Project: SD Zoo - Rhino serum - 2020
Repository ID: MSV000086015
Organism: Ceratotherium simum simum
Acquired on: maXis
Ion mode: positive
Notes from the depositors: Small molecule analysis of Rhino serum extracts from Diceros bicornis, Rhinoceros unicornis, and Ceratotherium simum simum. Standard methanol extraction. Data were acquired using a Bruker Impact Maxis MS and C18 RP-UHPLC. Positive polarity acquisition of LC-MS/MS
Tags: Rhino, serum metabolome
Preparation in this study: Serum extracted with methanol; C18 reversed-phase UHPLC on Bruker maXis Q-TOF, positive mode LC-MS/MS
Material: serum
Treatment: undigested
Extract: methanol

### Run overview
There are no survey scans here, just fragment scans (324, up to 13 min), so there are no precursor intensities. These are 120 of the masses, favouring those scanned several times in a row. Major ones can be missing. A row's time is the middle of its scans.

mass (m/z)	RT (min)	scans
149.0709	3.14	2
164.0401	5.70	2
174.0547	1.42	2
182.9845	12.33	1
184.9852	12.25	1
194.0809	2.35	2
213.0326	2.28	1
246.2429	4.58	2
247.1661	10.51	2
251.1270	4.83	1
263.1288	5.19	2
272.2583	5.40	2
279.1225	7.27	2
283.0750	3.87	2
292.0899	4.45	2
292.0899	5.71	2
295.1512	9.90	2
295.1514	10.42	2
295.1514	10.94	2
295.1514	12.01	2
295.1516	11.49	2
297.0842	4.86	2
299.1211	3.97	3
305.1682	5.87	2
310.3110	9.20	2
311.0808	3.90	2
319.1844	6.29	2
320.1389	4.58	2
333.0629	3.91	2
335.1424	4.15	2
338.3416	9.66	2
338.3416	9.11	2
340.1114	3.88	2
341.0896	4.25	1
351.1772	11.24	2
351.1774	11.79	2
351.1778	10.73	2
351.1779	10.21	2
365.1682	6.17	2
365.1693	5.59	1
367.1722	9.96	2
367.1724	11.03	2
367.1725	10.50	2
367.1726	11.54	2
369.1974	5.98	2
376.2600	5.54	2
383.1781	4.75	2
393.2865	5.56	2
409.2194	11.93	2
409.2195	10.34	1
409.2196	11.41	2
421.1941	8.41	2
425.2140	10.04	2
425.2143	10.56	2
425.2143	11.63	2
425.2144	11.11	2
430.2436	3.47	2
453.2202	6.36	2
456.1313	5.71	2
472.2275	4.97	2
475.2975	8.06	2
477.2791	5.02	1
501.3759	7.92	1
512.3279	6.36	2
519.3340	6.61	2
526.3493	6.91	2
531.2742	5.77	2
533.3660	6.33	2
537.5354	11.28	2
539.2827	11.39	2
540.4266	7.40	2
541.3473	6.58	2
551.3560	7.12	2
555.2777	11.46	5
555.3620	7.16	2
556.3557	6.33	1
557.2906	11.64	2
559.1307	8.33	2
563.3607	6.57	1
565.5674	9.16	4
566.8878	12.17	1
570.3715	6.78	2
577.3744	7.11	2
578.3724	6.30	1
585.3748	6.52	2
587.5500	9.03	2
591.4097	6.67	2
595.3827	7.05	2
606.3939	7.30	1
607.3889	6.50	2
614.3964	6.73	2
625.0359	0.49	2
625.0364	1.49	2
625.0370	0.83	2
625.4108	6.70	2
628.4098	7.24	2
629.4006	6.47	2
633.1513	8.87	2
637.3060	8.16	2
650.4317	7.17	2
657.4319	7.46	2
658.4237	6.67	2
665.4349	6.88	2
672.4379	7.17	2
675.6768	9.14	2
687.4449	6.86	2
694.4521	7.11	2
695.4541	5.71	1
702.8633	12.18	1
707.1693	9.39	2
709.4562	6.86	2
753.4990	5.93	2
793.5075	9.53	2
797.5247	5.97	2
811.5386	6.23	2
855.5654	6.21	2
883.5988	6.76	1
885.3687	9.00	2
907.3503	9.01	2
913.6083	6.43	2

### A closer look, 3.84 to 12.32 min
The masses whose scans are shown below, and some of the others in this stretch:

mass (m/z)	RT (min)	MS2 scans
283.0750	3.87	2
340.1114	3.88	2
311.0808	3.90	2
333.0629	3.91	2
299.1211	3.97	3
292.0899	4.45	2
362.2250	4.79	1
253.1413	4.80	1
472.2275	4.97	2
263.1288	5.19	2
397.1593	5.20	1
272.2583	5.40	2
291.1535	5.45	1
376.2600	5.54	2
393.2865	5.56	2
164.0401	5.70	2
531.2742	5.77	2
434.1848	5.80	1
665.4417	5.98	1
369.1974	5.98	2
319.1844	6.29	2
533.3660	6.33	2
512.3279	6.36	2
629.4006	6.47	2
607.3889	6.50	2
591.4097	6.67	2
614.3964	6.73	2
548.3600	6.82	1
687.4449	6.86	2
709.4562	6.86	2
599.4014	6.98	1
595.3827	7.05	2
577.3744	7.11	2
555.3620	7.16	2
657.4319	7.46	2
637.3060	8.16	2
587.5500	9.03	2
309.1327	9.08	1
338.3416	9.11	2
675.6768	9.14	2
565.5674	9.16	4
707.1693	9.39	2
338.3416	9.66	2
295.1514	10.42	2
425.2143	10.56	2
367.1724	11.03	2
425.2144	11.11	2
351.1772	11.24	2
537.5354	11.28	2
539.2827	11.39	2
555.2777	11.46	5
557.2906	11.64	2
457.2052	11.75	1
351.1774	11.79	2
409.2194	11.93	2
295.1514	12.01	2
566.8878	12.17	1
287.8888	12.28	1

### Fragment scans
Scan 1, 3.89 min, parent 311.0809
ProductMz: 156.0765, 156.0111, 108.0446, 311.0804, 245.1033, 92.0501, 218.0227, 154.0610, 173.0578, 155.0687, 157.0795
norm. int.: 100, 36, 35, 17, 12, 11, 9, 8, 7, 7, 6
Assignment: [M+H]+ of C12H14N4O4S, probably Sulfadimethoxine, COc1cc(NS(=O)(=O)c2ccc(N)cc2)nc(OC)n1. Class: Benzene and substituted derivatives.
Annotated peaks:
- 311.0804: precursor
- 245.1033: C12H13N4O2+ (loss of H2O2S)
- 218.0227: C6H8N3O4S+ from *S(=O)(=O)Nc1cc(OC)nc(OC)n1
- 156.0765: C6H10N3O2+ from *Nc1cc(OC)nc(OC)n1
- 156.0111: C6H6NO2S+ from *S(=O)(=O)c1ccc(N)cc1
- 154.0610: C6H8N3O2+ from *Nc1cc(OC)nc(OC)n1
- 108.0446: C6H6NO+
- 92.0501: C6H6N+ from *c1ccc(N)cc1
Structure candidates for C12H14N4O4S [M+H]+, most likely first:
- 79% Sulfadimethoxine, COc1cc(NS(=O)(=O)c2ccc(N)cc2)nc(OC)n1
- 9% sulphamoprine, COc1cc(OC)nc(NS(=O)(=O)c2ccc(N)cc2)n1
- 5% Sulfadoxine, COc1ncnc(NS(=O)(=O)c2ccc(N)cc2)c1OC
- 7% not listed

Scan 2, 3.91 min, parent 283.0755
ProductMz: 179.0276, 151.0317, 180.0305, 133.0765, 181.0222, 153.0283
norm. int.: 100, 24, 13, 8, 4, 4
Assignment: Tentative composition C12H15N2O4S+.
Annotated peaks:
- 179.0276: C8H7N2OS+ (loss of C4H8O3)
- 151.0317: C7H7N2S+ (loss of C5H8O4)
- 133.0765: C8H9N2+ (loss of C4H6O4S)

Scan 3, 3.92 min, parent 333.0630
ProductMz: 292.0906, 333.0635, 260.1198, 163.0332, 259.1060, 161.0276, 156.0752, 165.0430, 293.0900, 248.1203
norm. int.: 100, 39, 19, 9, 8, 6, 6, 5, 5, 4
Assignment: Comes out with scan 1, and together they fit one molecule, C12H14N4O4S, as [M+H]+ there and [M+Na]+ here. That would make the ion C12H14N4NaO4S+.

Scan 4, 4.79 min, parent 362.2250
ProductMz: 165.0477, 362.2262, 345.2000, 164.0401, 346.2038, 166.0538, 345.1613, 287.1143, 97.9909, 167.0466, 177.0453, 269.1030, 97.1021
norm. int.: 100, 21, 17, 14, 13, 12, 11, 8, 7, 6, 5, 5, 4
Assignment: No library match. Candidate ion formulas, none certain: C22H33ClNO+, score 0.10. Losses from the precursor: NH3 to 345.2000.

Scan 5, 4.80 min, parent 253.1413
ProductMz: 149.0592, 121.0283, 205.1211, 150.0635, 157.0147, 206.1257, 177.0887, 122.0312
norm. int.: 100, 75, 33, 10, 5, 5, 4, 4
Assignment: The ion is C12H22NaO4+. Another ion of the same compound would help confirm this.

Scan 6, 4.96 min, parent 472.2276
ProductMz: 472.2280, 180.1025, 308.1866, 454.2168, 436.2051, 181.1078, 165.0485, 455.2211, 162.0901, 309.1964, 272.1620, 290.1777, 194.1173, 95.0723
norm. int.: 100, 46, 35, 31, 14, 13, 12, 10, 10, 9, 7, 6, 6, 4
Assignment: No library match. No formula scored well. Losses from the precursor: H2O to 454.2168, 2 H2O to 436.2051.

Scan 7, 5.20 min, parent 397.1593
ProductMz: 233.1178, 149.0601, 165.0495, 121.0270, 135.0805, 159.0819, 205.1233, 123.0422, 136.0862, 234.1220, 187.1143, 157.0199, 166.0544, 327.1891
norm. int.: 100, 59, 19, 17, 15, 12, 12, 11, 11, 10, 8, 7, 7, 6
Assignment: Tentative composition C22H25N2O3S+.
Annotated peaks:
- 233.1178: C14H17O3+ (loss of C8H8N2S)
- 205.1233: C13H17O2+ (loss of C9H8N2OS)
- 187.1143: C10H19OS+
- 149.0601: C9H9O2+
- 135.0805: C9H11O+

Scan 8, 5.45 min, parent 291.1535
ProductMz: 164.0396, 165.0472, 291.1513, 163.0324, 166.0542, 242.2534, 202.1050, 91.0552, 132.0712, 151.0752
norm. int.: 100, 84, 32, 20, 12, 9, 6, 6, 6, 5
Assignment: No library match. Candidate ion formulas, none certain: C16H23N2OS+, score 0.17. Fragments with one fitting formula: 91.0552 C7H7+.

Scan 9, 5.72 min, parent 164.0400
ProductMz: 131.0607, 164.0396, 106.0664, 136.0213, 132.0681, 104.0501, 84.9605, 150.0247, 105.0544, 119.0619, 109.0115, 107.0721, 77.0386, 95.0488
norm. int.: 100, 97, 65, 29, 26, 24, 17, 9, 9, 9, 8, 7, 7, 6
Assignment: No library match. No formula scored well. Fragments with one fitting formula: 131.0607 C8H7N2+, 104.0501 C7H6N+.

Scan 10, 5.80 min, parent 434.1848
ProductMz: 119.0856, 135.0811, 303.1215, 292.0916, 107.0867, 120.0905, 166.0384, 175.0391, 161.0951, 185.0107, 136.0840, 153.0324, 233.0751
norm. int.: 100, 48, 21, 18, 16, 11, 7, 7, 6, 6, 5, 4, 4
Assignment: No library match. No formula scored well. Fragments with one fitting formula: 135.0811 C9H11O+, 119.0856 C9H11+, 107.0867 C8H11+.

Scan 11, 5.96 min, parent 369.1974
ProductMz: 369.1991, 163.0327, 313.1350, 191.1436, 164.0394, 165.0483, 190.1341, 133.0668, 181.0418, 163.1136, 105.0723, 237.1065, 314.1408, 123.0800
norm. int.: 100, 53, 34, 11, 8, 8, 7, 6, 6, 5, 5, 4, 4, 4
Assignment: Tentative composition C22H29N2OS+.
Annotated peaks:
- 369.1991: precursor
- 237.1065: C12H17N2OS+ (loss of C10H12)
- 191.1436: C13H19O+ (loss of C9H10N2S)
- 165.0483: C8H9N2S+
- 164.0394: C8H8N2S+•
- 163.0327: C8H7N2S+
- 123.0800: C8H11O+
- 105.0723: C5H13S+

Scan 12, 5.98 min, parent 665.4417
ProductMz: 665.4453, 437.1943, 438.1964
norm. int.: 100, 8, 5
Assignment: Tentative composition C39H58FN4O4+. A better scan would help confirm this.

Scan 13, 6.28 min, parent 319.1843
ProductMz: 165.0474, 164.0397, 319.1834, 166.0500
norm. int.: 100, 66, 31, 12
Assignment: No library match. Candidate ion formulas, none certain: C18H27N2OS+, score 0.25.

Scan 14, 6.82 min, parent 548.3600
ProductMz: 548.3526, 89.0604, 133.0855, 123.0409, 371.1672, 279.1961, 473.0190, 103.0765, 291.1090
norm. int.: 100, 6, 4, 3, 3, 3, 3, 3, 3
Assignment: Tentative composition C24H55NO10P+. A better scan would help confirm this.
Annotated peaks:
- 548.3526: precursor
- 279.1961: C17H27O3+
- 133.0855: C6H13O3+
- 103.0765: C5H11O2+
- 89.0604: C4H9O2+
Structure candidates for C24H51O10P [M+NH4]+, most likely first:
- 33% tris[2-(2-butoxyethoxy)ethyl] phosphate, CCCCOCCOCCOP(=O)(OCCOCCOCCCC)OCCOCCOCCCC
- 67% not listed

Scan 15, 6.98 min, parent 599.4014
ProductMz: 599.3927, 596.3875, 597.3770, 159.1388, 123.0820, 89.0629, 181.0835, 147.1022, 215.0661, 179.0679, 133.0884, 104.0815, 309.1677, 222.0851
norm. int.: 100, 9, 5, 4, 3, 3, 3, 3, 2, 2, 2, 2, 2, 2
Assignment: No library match. No formula scored well. Fragments with one fitting formula: 159.1388 C9H19O2+, 147.1022 C7H15O3+, 104.0815 C3H10N3O+.

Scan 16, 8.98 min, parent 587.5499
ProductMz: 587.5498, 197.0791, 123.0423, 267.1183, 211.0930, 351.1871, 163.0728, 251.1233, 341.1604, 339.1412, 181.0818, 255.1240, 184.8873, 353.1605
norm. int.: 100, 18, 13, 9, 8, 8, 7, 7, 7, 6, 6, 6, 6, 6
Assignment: Tentative composition C36H72N2NaO2+. Another ion of the same compound would help confirm this.

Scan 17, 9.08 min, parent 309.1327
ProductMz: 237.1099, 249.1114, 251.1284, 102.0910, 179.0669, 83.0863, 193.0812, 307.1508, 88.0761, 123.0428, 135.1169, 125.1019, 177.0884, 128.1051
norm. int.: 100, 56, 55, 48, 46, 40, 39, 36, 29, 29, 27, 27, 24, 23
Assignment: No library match. No formula scored well. Losses from the precursor: C2H4O2 to 249.1114. Fragments with one fitting formula: 135.1169 C10H15+, 88.0761 C4H10NO+, 83.0863 C6H11+.

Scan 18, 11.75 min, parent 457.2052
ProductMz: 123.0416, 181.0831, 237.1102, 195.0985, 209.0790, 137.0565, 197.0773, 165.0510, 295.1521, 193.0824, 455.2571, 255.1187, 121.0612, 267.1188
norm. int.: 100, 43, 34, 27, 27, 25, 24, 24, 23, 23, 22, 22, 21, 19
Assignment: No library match. No formula scored well. Losses from the precursor: C6H10O5 to 295.1521.

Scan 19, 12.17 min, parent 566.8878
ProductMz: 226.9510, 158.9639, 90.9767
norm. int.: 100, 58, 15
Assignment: Likely salt cluster ion.

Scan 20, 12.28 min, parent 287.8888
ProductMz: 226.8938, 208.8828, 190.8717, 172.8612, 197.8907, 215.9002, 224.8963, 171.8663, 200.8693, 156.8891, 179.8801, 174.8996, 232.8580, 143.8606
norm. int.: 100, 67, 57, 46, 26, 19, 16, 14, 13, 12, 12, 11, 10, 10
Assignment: Likely inorganic or metal-containing ion.

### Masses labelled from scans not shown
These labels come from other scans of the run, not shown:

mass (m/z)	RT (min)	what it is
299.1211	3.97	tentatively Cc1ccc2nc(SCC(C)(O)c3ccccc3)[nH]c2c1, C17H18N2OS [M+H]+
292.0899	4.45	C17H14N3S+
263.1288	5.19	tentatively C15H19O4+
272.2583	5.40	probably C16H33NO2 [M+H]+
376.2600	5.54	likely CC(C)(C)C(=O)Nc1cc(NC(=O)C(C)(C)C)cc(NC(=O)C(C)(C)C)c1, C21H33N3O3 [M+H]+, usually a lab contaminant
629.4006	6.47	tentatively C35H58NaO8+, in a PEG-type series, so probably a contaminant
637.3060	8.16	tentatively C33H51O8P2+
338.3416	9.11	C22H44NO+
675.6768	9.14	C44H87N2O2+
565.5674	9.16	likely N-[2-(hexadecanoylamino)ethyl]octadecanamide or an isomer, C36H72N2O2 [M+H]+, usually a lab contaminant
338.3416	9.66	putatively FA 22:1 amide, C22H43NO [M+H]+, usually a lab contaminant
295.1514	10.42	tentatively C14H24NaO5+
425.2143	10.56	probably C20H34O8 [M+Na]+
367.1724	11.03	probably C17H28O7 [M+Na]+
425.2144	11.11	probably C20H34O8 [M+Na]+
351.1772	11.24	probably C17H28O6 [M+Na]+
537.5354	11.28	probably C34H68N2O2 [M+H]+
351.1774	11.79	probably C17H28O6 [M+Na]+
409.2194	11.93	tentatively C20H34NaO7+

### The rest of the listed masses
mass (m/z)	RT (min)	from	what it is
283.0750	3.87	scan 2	tentatively C12H15N2O4S+
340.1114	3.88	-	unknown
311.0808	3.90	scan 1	likely Sulfadimethoxine, C12H14N4O4S [M+H]+, often an added standard
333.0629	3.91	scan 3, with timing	probably [M+Na]+ of the molecule that gives 311.0808 (likely Sulfadimethoxine), often an added standard
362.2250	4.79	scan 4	unknown
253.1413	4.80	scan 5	probably C12H22NaO4+
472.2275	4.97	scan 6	unknown
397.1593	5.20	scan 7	tentatively C22H25N2O3S+
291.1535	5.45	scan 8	unknown
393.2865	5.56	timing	probably [M+NH4]+ of the molecule that gives 376.2600 (C21H33N3O3), usually a lab contaminant
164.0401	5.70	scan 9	unknown
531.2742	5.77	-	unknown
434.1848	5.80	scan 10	unknown
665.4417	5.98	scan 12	tentatively C39H58FN4O4+
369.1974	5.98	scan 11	tentatively C22H29N2OS+
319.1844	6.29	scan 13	unknown
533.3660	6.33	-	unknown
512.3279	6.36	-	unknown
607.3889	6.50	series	likely a PEG-type polymer or detergent, in a series 44.026 Da apart in neutral mass
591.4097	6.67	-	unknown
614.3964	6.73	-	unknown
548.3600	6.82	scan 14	tentatively C24H55NO10P+
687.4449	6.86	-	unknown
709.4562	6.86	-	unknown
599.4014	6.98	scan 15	unknown
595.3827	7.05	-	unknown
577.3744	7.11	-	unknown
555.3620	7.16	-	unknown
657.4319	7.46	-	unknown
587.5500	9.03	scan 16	tentatively C36H72N2NaO2+
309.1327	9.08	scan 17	unknown
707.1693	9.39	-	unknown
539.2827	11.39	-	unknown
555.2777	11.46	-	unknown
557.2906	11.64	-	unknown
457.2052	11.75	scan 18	unknown
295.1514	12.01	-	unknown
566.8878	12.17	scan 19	probably a salt cluster ion
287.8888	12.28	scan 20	probably an inorganic or metal-containing ion

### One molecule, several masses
- At 3.90 min, 2 masses probably come from one molecule, likely Sulfadimethoxine (C12H14N4O4S), often an added standard: 311.0808 [M+H]+ and 333.0629 [M+Na]+.
- At 5.54 min, 2 masses probably come from one molecule, likely CC(C)(C)C(=O)Nc1cc(NC(=O)C(C)(C)C)cc(NC(=O)C(C)(C)C)c1 (C21H33N3O3), usually a lab contaminant: 376.2600 [M+H]+ and 393.2865 [M+NH4]+.